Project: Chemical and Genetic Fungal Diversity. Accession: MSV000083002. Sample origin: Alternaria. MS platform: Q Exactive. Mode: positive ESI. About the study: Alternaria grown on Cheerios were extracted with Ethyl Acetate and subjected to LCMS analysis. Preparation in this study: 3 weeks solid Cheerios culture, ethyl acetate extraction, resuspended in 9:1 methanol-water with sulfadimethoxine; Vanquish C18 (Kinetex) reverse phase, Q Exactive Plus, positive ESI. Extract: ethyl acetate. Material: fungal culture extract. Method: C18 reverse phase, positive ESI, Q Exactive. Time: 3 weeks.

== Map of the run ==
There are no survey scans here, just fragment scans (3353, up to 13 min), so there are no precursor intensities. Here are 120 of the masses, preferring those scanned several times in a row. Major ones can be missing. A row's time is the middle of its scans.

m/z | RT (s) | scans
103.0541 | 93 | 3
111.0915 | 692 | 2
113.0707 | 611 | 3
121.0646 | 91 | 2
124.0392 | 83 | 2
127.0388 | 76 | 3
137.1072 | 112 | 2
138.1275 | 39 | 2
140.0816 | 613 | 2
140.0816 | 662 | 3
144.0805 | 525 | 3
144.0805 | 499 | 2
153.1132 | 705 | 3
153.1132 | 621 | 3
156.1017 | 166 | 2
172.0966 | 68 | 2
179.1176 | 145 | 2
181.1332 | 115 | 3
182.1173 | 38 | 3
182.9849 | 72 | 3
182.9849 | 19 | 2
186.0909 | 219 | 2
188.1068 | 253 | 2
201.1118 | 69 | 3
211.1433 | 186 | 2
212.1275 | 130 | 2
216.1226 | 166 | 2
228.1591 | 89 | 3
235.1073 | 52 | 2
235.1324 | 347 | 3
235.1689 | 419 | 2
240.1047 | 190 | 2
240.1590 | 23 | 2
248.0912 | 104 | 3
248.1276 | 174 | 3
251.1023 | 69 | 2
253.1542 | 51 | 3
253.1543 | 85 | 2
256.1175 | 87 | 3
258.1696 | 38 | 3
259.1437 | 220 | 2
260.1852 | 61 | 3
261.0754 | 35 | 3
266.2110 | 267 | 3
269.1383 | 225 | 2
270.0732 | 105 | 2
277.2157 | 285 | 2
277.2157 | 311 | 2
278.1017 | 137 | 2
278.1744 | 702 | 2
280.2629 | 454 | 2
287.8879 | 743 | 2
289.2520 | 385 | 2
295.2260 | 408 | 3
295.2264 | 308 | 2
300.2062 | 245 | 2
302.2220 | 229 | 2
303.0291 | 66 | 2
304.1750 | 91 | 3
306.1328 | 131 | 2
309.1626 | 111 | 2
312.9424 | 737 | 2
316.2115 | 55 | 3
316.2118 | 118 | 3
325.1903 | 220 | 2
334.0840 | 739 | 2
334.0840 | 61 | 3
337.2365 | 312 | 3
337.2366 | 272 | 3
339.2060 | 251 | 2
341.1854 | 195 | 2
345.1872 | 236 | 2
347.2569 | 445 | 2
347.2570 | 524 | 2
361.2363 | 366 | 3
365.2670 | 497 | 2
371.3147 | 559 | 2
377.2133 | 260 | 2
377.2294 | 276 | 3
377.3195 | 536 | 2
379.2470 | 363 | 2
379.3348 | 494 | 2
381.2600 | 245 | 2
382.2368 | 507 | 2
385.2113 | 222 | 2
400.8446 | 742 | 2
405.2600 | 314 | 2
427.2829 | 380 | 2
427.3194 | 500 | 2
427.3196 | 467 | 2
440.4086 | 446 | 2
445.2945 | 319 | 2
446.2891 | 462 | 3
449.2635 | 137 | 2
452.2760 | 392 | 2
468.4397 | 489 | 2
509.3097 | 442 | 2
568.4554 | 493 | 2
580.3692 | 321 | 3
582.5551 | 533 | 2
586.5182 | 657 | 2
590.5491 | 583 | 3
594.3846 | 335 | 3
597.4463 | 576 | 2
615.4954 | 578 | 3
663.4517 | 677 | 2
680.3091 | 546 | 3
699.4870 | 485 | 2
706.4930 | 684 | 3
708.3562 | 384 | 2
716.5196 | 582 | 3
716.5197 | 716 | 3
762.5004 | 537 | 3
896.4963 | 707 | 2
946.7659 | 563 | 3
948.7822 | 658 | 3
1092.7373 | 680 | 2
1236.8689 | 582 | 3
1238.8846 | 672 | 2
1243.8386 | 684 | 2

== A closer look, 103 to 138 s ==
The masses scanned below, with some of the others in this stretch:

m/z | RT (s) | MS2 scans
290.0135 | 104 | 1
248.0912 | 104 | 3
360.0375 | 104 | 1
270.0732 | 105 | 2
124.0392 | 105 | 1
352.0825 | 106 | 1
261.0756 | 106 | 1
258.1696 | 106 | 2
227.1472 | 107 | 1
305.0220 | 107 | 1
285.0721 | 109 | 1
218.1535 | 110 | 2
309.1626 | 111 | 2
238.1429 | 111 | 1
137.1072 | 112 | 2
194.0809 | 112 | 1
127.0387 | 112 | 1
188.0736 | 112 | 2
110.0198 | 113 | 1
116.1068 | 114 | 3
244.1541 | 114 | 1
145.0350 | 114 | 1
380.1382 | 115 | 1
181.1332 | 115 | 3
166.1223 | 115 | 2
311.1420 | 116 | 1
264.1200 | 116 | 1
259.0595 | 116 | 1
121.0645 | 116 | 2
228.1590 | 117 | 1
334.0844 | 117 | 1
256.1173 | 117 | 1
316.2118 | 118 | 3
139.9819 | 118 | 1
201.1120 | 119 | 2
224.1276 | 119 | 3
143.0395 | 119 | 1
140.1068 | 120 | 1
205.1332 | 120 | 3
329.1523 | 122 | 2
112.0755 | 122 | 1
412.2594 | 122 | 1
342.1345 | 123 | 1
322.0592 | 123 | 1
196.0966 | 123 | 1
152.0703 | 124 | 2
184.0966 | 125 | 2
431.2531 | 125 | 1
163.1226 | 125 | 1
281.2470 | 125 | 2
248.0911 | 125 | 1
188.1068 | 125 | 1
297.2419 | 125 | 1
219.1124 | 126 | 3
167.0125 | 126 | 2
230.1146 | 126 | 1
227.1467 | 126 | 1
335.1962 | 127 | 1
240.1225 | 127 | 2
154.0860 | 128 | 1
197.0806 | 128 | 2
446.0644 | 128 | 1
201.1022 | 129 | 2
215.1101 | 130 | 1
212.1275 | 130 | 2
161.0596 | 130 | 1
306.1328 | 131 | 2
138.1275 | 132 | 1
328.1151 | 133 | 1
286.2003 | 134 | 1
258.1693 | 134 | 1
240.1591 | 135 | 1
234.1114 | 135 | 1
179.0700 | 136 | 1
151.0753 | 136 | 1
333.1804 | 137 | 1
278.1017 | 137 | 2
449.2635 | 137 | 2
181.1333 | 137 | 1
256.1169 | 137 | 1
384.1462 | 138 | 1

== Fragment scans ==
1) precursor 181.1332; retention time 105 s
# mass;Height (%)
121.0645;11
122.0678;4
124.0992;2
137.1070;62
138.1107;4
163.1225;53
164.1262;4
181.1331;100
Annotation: Ion C10H17N2O+, likely [M+H]+ of C10H16N2O; structure open. (p = 0.79).
Peak assignments: 121.0645 C8H9O+ | 137.1070 C8H13N2+ | 163.1225 C10H15N2+ | 181.1331 C10H17N2O+ precursor

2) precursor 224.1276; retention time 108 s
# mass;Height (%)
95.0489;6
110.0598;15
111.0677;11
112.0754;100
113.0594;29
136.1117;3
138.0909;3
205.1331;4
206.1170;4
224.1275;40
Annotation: Ion formula C12H18NO3+; adduct and structure open. (p = 1.00).
Peak assignments: 95.0489 C6H7O+ | 110.0598 C6H8NO+ | 112.0754 C6H10NO+ | 113.0594 C6H9O2+ | 206.1170 C12H16NO2+ | 224.1275 C12H18NO3+ precursor

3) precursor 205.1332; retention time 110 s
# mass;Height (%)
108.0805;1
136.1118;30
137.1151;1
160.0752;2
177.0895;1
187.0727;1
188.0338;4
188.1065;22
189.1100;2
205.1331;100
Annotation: Ion formula C12H17N2O+; adduct and structure open. (p = 0.99).
Peak assignments: 108.0805 C7H10N+ | 136.1118 C9H14N+ | 160.0752 C10H10NO+ | 188.1065 C12H14NO+ | 205.1331 C12H17N2O+ precursor

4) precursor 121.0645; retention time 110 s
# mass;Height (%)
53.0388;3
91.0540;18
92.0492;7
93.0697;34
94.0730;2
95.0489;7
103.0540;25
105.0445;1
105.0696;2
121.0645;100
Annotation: Ion formula C8H9O+; adduct and structure open. (p = 1.00). Likely class: Benzene and substituted derivatives.
Peak assignments: 53.0388 C4H5+ | 91.0540 C7H7+ | 93.0697 C7H9+ | 95.0489 C6H7O+ | 103.0540 C8H7+ | 121.0645 C8H9O+ precursor

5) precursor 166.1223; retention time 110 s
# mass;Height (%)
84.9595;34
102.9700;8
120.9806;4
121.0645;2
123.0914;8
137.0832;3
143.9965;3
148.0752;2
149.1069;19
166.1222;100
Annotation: Ion formula probably C10H16NO+. This ion alone may not settle the call.

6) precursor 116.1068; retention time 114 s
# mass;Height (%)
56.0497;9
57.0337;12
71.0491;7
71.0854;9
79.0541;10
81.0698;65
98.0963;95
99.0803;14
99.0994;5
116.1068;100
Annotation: Ion formula C6H14NO+; adduct and structure open. (p = 1.00).
Peak assignments: 56.0497 C3H6N+ | 57.0337 C3H5O+ | 71.0491 C4H7O+ | 71.0854 C5H11+ | 81.0698 C6H9+ | 98.0963 C6H12N+ | 99.0803 C6H11O+ | 116.1068 C6H14NO+ precursor

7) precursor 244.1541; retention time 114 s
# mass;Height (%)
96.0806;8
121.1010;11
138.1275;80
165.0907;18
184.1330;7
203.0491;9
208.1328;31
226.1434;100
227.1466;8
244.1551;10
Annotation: Ion formula C12H22NO4+; adduct and structure open. (p = 1.00).
Peak assignments: 96.0806 C6H10N+ | 121.1010 C9H13+ | 138.1275 C9H16N+ | 165.0907 C10H13O2+ | 184.1330 C10H18NO2+ | 208.1328 C12H18NO2+ | 226.1434 C12H20NO3+ | 244.1551 C12H22NO4+ precursor

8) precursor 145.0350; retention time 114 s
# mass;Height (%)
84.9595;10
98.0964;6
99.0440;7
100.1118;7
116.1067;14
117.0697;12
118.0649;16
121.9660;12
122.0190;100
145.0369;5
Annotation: Low-mass fragments fit 99.0440 C5H7O2+. No formula scored well. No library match.

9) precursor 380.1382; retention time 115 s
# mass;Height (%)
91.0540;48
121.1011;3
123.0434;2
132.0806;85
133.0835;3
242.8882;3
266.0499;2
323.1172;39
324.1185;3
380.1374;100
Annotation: [M+H]+ of C24H17N3O2, probably Benzomalvin B, CN1C(=O)c2ccccc2-n2c(nc3ccccc3c2=O)C1=Cc1ccccc1. (p = 0.71). Likely class: Pyrimidodiazepines.
Chance of each structure for C24H17N3O2 [M+H]+: 71% Benzomalvin B, CN1C(=O)c2ccccc2-n2c(nc3ccccc3c2=O)C1=Cc1ccccc1 | 29% other
Peak assignments: 91.0540 C7H7+ benzyl/tropylium | 132.0806 C9H10N+ | 323.1172 C22H15N2O+ | 380.1374 C24H18N3O2+ precursor

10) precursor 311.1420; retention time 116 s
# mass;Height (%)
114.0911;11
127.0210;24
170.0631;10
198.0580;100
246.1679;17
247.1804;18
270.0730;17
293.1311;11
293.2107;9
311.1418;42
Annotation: Ion formula probably C15H23N2O3S+. (p = 0.57).
Peak assignments: 114.0911 C6H12NO+ | 127.0210 C6H7OS+ | 170.0631 C8H12NOS+ | 198.0580 C9H12NO2S+ | 247.1804 C15H23N2O+ | 293.1311 C15H21N2O2S+ | 311.1418 C15H23N2O3S+ precursor

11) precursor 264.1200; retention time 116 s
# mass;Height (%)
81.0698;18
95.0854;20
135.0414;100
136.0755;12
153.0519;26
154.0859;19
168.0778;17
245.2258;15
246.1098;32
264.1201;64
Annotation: Ion C12H19NNaO4+, likely [M+Na]+ of C12H19NO4; structure open. (p = 0.78).
Peak assignments: 81.0698 C6H9+ | 95.0854 C7H11+ | 135.0414 C6H8NaO2+ | 136.0755 C8H10NO+ | 153.0519 C6H10NaO3+ | 154.0859 C8H12NO2+ | 246.1098 C12H17NNaO3+ | 264.1201 C12H19NNaO4+ precursor

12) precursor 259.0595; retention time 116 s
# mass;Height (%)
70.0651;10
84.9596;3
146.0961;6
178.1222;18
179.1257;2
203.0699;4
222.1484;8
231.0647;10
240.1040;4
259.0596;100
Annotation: Precursor loses CO to 231.0647. Low-mass fragments fit 70.0651 C4H8N+. No formula scored well. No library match.

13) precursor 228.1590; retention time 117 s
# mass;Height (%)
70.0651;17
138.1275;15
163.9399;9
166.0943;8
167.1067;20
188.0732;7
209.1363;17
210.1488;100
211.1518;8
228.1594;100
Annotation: Ion C12H22NO3+, likely [M+H]+ of C12H21NO3; structure open. (p = 0.81).
Peak assignments: 70.0651 C4H8N+ | 138.1275 C9H16N+ | 167.1067 C10H15O2+ | 210.1488 C12H20NO2+ | 228.1594 C12H22NO3+ precursor

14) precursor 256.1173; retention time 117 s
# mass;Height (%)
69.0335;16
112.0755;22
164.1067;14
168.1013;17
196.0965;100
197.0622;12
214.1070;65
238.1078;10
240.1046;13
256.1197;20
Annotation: Ion formula C12H18NO5+; adduct and structure open. (p = 0.99).
Chance of each structure for C12H17NO5 [M+H]+: 16% Rubrobramide, CC(C)CC12NC(=O)C3(O)C(=O)CC(C)(OC13)O2 | 84% other
Peak assignments: 69.0335 C4H5O+ | 112.0755 C6H10NO+ | 164.1067 C10H14NO+ | 168.1013 C9H14NO2+ | 196.0965 C10H14NO3+ | 214.1070 C10H16NO4+ | 238.1078 C12H16NO4+ | 256.1197 C12H18NO5+ precursor

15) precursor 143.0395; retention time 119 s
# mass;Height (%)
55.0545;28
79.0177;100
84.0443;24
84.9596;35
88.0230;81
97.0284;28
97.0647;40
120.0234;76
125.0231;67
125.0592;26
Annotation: Low-mass fragments fit 97.0647 C6H9O+, 84.0443 C4H6NO+. No formula scored well. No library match.

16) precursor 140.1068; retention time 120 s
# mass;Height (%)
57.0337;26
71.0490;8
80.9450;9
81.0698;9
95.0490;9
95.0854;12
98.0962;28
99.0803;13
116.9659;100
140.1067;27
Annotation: Ion formula C8H14NO+; adduct and structure open.

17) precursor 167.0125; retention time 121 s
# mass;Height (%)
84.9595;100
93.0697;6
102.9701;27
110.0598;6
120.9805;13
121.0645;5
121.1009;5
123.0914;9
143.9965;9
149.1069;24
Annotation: Probably not a sample metabolite as such: calcium adduct ion, CaC5H7N2O2+. This scan alone may not settle the call. (p = 0.87)

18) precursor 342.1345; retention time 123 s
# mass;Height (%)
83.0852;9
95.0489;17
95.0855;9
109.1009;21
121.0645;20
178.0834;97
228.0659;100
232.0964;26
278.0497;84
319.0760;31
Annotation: Low-mass fragments fit 121.0645 C8H9O+, 109.1009 C8H13+, 95.0855 C7H11+, 95.0489 C6H7O+, 83.0852 C6H11+. No formula scored well. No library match.

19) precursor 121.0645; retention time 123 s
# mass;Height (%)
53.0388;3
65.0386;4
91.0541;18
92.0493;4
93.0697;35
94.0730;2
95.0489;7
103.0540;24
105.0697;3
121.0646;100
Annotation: Ion formula C8H9O+; adduct and structure open. (p = 1.00). Likely class: Benzene and substituted derivatives.
Peak assignments: 53.0388 C4H5+ | 65.0386 C5H5+ | 91.0541 C7H7+ | 93.0697 C7H9+ | 95.0489 C6H7O+ | 103.0540 C8H7+ | 121.0646 C8H9O+ precursor

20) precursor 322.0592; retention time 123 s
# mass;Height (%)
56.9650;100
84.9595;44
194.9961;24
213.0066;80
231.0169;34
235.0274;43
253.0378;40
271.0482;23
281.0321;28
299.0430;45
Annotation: Probably not a sample metabolite as such: calcium adduct ion, CaC13H16NO6+. (p = 0.72)

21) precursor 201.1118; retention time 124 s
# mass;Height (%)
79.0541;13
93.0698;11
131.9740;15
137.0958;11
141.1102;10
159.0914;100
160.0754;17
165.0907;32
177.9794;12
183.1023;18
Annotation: Ion formula C10H17O4+; adduct and structure open. This scan alone may not settle the call.

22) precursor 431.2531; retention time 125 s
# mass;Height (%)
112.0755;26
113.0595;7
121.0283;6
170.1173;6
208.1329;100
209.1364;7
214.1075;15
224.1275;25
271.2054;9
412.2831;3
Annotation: Ion formula probably C24H35N2O5+. (p = 0.72).
Peak assignments: 112.0755 C6H10NO+ | 113.0595 C6H9O2+ | 121.0283 C7H5O2+ | 170.1173 C9H16NO2+ | 208.1329 C12H18NO2+ | 214.1075 C10H16NO4+ | 224.1275 C12H18NO3+ | 271.2054 C19H27O+

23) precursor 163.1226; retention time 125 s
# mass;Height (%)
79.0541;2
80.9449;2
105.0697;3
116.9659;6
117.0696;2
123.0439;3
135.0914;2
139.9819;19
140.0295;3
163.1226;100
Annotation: Ion formula C10H15N2+; adduct and structure open. This ion alone may not settle the call.

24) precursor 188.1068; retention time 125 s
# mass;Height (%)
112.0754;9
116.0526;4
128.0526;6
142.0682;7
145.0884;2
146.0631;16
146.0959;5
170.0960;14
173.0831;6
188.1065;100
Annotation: Ion C12H14NO+, likely [M+H]+ of C12H13NO; structure open. This scan alone may not settle the call. (p = 0.79).
Peak assignments: 112.0754 C6H10NO+ | 145.0884 C10H11N+• | 146.0959 C10H12N+ | 170.0960 C12H12N+ | 173.0831 C11H11NO+• | 188.1065 C12H14NO+ precursor

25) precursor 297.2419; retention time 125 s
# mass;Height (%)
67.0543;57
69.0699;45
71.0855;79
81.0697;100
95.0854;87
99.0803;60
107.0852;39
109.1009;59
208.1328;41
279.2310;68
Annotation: Ion formula C18H33O3+; adduct and structure open. (p = 1.00).
Peak assignments: 67.0543 C5H7+ | 69.0699 C5H9+ | 71.0855 C5H11+ | 81.0697 C6H9+ | 95.0854 C7H11+ | 99.0803 C6H11O+ | 107.0852 C8H11+ | 109.1009 C8H13+ | 279.2310 C18H31O2+

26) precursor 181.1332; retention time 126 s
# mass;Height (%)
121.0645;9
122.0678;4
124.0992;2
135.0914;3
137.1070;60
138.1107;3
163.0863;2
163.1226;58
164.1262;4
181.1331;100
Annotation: Ion C10H17N2O+, likely [M+H]+ of C10H16N2O; structure open. (p = 0.79).
Peak assignments: 121.0645 C8H9O+ | 135.0914 C8H11N2+ | 137.1070 C8H13N2+ | 163.1226 C10H15N2+ | 181.1331 C10H17N2O+ precursor

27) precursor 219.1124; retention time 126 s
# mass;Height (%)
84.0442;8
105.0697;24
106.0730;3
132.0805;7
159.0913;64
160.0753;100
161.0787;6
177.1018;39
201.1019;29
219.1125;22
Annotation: Ion C12H15N2O2+, likely [M+H]+ of C12H14N2O2; structure open. (p = 0.99). Likely class: Indoles and derivatives.
Chance of each structure for C12H14N2O2 [M+H]+: 11% N-Acetylserotonin, CC(=O)NCCc1c[nH]c2ccc(O)cc12 | 3% 3a-acetoxyl-1,2,3,3a,8,8a-hexahydropyrrolo-[2,3-b]indol, CC(=O)OC12CCNC1Nc1ccccc12 | 86% other
Peak assignments: 84.0442 C4H6NO+ | 105.0697 C8H9+ | 132.0805 C9H10N+ | 159.0913 C10H11N2+ | 160.0753 C10H10NO+ | 177.1018 C10H13N2O+ | 201.1019 C12H13N2O+ | 219.1125 C12H15N2O2+ precursor

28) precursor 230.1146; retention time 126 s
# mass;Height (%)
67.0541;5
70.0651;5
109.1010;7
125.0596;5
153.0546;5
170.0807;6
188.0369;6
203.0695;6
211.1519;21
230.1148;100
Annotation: Ion formula probably C12H17NNaO2+. This ion alone may not settle the call.

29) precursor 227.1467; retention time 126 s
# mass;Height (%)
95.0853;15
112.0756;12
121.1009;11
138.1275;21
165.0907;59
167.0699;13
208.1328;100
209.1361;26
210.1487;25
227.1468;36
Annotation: Ion C12H20NO3+, likely [M+H]+ of C12H19NO3; structure open. What was isolated is the M+1 isotope of that ion. (p = 0.84)

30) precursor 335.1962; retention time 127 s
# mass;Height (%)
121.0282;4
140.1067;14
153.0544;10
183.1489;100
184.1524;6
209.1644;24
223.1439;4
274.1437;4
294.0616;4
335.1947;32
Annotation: Ion C18H27N2O4+, likely [M+H]+ of C18H26N2O4; structure open. (p = 0.86).
Peak assignments: 121.0282 C7H5O2+ | 140.1067 C8H14NO+ | 153.0544 C8H9O3+ | 183.1489 C10H19N2O+ | 209.1644 C12H21N2O+ | 223.1439 C12H19N2O2+ | 335.1947 C18H27N2O4+ precursor

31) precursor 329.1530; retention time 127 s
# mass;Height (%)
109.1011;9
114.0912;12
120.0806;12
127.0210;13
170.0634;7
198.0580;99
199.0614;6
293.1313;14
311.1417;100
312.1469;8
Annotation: Ion formula probably C15H25N2O4S+. (p = 0.76).
Peak assignments: 109.1011 C8H13+ | 114.0912 C6H12NO+ | 120.0806 C8H10N+ | 127.0210 C6H7OS+ | 170.0634 C8H12NOS+ | 198.0580 C9H12NO2S+ | 293.1313 C15H21N2O2S+ | 311.1417 C15H23N2O3S+

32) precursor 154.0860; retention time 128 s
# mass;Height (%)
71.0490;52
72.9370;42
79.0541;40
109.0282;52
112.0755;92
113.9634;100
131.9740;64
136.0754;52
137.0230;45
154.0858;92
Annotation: Ion formula C8H12NO2+; adduct and structure open. (p = 0.99).
Chance of each structure for C8H11NO2 [M+H]+: 47% 4-Deoxypyridoxine, Cc1ncc(CO)c(C)c1O | 4% 2,4,4a,5,7,7a-hexahydro-1H-cyclopenta[c]pyridine-3,6-dione, O=C1CC2CNC(=O)CC2C1 | 49% other
Peak assignments: 71.0490 C4H7O+ | 79.0541 C6H7+ | 109.0282 C6H5O2+ | 112.0755 C6H10NO+ | 136.0754 C8H10NO+ | 154.0858 C8H12NO2+ precursor

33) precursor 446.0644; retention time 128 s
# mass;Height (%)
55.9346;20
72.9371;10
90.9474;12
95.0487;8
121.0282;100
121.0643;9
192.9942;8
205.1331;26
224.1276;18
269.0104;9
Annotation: Low-mass fragments fit 121.0643 C8H9O+, 95.0487 C6H7O+. No formula scored well. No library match.

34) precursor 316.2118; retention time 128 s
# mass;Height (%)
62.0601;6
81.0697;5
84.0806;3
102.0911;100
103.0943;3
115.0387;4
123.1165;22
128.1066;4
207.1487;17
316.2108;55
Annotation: Ion C16H30NO5+, likely [M+H]+ of C16H29NO5; structure open. (p = 0.90). Likely class: Fatty Acyls.
Chance of each structure for C16H29NO5 [M+H]+: 11% COC(=O)CCC(=O)OCCN1C(C)(C)CC(O)CC1(C)C | 3% CC1(C)CC(OC(=O)CCCC(=O)O)CC(C)(C)N1CCO (in silico) | 3% COC(=O)CCC(=O)OC1CC(C)(C)N(CCO)C(C)(C)C1 (in silico) | 83% other
Peak assignments: 62.0601 C2H8NO+ | 81.0697 C6H9+ | 102.0911 C5H12NO+ | 115.0387 C5H7O3+ | 123.1165 C9H15+ | 316.2108 C16H30NO5+ precursor

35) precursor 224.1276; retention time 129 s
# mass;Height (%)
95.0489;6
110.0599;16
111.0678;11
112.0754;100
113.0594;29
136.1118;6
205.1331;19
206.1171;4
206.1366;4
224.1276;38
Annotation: Ion formula C12H18NO3+; adduct and structure open. (p = 1.00).
Peak assignments: 95.0489 C6H7O+ | 110.0599 C6H8NO+ | 112.0754 C6H10NO+ | 113.0594 C6H9O2+ | 136.1118 C9H14N+ | 206.1171 C12H16NO2+ | 224.1276 C12H18NO3+ precursor

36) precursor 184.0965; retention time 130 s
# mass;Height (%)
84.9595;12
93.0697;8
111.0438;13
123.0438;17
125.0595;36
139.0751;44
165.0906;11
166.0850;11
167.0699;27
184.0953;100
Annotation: Ion C9H14NO3+, likely [M+H]+ of C9H13NO3; structure open. (p = 0.91).
Chance of each structure for C9H13NO3 [M+H]+: 19% 3-Aipta, CC(=O)C1=C(O)C(C(C)C)NC1=O | 81% other
Peak assignments: 93.0697 C7H9+ | 111.0438 C6H7O2+ | 123.0438 C7H7O2+ | 125.0595 C7H9O2+ | 139.0751 C8H11O2+ | 166.0850 C9H12NO2+ | 167.0699 C9H11O3+ | 184.0953 C9H14NO3+ precursor

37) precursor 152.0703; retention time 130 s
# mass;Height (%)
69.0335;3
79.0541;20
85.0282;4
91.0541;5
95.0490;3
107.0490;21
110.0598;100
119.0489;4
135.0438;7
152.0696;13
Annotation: Ion formula C8H10NO2+; adduct and structure open. (p = 1.00).
Peak assignments: 79.0541 C6H7+ | 91.0541 C7H7+ | 107.0490 C7H7O+ | 110.0598 C6H8NO+ | 135.0438 C8H7O2+ | 152.0696 C8H10NO2+ precursor

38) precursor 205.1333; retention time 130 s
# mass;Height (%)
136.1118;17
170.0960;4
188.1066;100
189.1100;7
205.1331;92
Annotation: Ion formula C12H17N2O+; adduct and structure open. (p = 0.99).
Peak assignments: 136.1118 C9H14N+ | 188.1066 C12H14NO+ | 205.1331 C12H17N2O+ precursor

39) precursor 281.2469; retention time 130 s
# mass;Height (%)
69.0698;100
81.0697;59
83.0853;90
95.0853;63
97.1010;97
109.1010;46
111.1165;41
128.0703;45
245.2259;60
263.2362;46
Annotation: Ion formula C18H33O2+; adduct and structure open. (p = 1.00). Likely class: Fatty Acyls.
Peak assignments: 69.0698 C5H9+ | 81.0697 C6H9+ | 83.0853 C6H11+ | 95.0853 C7H11+ | 97.1010 C7H13+ | 109.1010 C8H13+ | 111.1165 C8H15+ | 245.2259 C18H29+ | 263.2362 C18H31O+

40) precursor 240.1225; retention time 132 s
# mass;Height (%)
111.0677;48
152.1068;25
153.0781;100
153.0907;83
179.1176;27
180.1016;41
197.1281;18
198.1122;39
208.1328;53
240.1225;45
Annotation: Ion formula C12H18NO4+; adduct and structure open. (p = 0.99).
Peak assignments: 152.1068 C9H14NO+ | 153.0781 C8H11NO2+• | 153.0907 C9H13O2+ | 180.1016 C10H14NO2+ | 198.1122 C10H16NO3+ | 240.1225 C12H18NO4+ precursor

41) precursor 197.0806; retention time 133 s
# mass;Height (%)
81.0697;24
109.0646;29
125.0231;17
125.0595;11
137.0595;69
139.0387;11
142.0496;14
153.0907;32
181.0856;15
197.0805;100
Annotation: Ion C10H13O4+, likely [M+H]+ of C10H12O4; structure open. (p = 0.92).
Peak assignments: 81.0697 C6H9+ | 109.0646 C7H9O+ | 125.0231 C6H5O3+ | 125.0595 C7H9O2+ | 137.0595 C8H9O2+ | 139.0387 C7H7O3+ | 153.0907 C9H13O2+ | 197.0805 C10H13O4+ precursor

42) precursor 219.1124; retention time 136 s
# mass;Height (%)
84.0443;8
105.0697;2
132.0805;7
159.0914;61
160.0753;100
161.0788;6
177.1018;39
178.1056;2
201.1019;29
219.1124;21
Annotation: Ion C12H15N2O2+, likely [M+H]+ of C12H14N2O2; structure open. (p = 1.00). Likely class: Indoles and derivatives.
Chance of each structure for C12H14N2O2 [M+H]+: 11% N-Acetylserotonin, CC(=O)NCCc1c[nH]c2ccc(O)cc12 | 3% 3a-acetoxyl-1,2,3,3a,8,8a-hexahydropyrrolo-[2,3-b]indol, CC(=O)OC12CCNC1Nc1ccccc12 | 86% other
Peak assignments: 84.0443 C4H6NO+ | 132.0805 C9H10N+ | 159.0914 C10H11N2+ | 160.0753 C10H10NO+ | 177.1018 C10H13N2O+ | 201.1019 C12H13N2O+ | 219.1124 C12H15N2O2+ precursor

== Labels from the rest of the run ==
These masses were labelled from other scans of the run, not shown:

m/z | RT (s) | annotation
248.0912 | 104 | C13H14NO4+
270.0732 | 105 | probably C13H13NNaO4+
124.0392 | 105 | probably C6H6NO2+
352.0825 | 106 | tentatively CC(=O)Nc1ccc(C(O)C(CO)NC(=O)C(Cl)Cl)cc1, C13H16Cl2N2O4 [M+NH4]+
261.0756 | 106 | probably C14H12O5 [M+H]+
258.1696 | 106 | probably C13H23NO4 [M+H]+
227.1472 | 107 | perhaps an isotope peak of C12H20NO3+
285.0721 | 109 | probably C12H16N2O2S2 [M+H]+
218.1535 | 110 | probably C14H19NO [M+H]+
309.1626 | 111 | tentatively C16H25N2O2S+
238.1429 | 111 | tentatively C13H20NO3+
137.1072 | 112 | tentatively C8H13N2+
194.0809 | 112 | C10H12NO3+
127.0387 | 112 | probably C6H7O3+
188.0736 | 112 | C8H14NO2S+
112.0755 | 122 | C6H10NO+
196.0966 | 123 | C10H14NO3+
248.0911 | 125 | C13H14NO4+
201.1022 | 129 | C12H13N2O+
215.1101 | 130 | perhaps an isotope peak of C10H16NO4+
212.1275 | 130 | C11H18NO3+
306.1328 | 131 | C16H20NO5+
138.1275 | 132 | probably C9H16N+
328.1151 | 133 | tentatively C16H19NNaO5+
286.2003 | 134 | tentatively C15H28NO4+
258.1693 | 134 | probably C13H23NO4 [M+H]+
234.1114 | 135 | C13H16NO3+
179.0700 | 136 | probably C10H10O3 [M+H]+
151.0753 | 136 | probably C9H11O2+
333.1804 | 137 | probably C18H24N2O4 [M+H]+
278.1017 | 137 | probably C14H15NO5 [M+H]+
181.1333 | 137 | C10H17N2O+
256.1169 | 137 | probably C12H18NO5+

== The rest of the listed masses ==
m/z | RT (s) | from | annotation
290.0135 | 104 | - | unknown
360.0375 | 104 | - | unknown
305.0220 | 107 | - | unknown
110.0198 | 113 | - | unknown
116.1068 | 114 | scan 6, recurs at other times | C6H14NO+ (perhaps background, or a peak's tail)
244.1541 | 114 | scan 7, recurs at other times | C12H22NO4+ (perhaps background, or a peak's tail)
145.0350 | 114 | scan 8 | unknown
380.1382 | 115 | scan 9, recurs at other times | likely Benzomalvin B, C24H17N3O2 [M+H]+ (perhaps background, or a peak's tail)
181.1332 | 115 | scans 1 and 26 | probably C10H16N2O [M+H]+
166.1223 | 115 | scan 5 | tentatively C10H16NO+
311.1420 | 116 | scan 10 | tentatively C15H23N2O3S+
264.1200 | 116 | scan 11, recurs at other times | probably C12H19NO4 [M+Na]+ (perhaps background, or a peak's tail)
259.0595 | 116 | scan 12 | unknown
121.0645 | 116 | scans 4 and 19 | C8H9O+
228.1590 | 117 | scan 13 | probably C12H21NO3 [M+H]+
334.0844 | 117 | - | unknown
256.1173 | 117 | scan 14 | C12H18NO5+
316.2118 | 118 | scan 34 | probably C16H29NO5 [M+H]+
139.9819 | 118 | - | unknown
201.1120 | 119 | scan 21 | probably C10H17O4+
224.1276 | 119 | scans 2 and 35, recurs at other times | C12H18NO3+ (perhaps background, or a peak's tail)
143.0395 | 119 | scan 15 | unknown
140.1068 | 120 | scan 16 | probably C8H14NO+
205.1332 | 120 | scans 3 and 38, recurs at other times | C12H17N2O+ (perhaps background, or a peak's tail)
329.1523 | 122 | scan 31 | tentatively C15H25N2O4S+
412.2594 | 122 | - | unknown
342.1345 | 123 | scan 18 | unknown
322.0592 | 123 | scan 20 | probably a calcium adduct ion
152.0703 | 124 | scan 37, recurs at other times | C8H10NO2+ (perhaps background, or a peak's tail)
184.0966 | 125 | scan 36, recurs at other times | probably C9H13NO3 [M+H]+ (perhaps background, or a peak's tail)
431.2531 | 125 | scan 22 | tentatively C24H35N2O5+
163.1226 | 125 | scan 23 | probably C10H15N2+
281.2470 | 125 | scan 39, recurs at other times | C18H33O2+ (perhaps background, or a peak's tail)
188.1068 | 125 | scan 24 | probably C12H13NO [M+H]+
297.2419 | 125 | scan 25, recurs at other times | C18H33O3+ (perhaps background, or a peak's tail)
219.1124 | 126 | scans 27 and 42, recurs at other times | probably C12H14N2O2 [M+H]+ (perhaps background, or a peak's tail)
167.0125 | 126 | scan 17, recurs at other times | probably a calcium adduct ion (perhaps background, or a peak's tail)
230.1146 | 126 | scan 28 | tentatively C12H17NNaO2+
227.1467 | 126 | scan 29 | perhaps an isotope peak of C12H20NO3+
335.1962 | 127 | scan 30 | probably C18H26N2O4 [M+H]+
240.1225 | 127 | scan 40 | C12H18NO4+
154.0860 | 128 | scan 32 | C8H12NO2+
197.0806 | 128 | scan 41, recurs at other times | probably C10H12O4 [M+H]+ (perhaps background, or a peak's tail)
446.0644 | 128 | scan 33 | unknown
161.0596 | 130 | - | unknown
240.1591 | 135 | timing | probably [M+H-H2O]+ of the molecule that gives 258.1693 (C13H23NO4)
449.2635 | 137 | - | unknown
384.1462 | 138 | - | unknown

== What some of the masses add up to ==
- At 134 s, 2 masses probably come from one molecule, C13H23NO4: 258.1693 [M+H]+ and 240.1591 [M+H-H2O]+.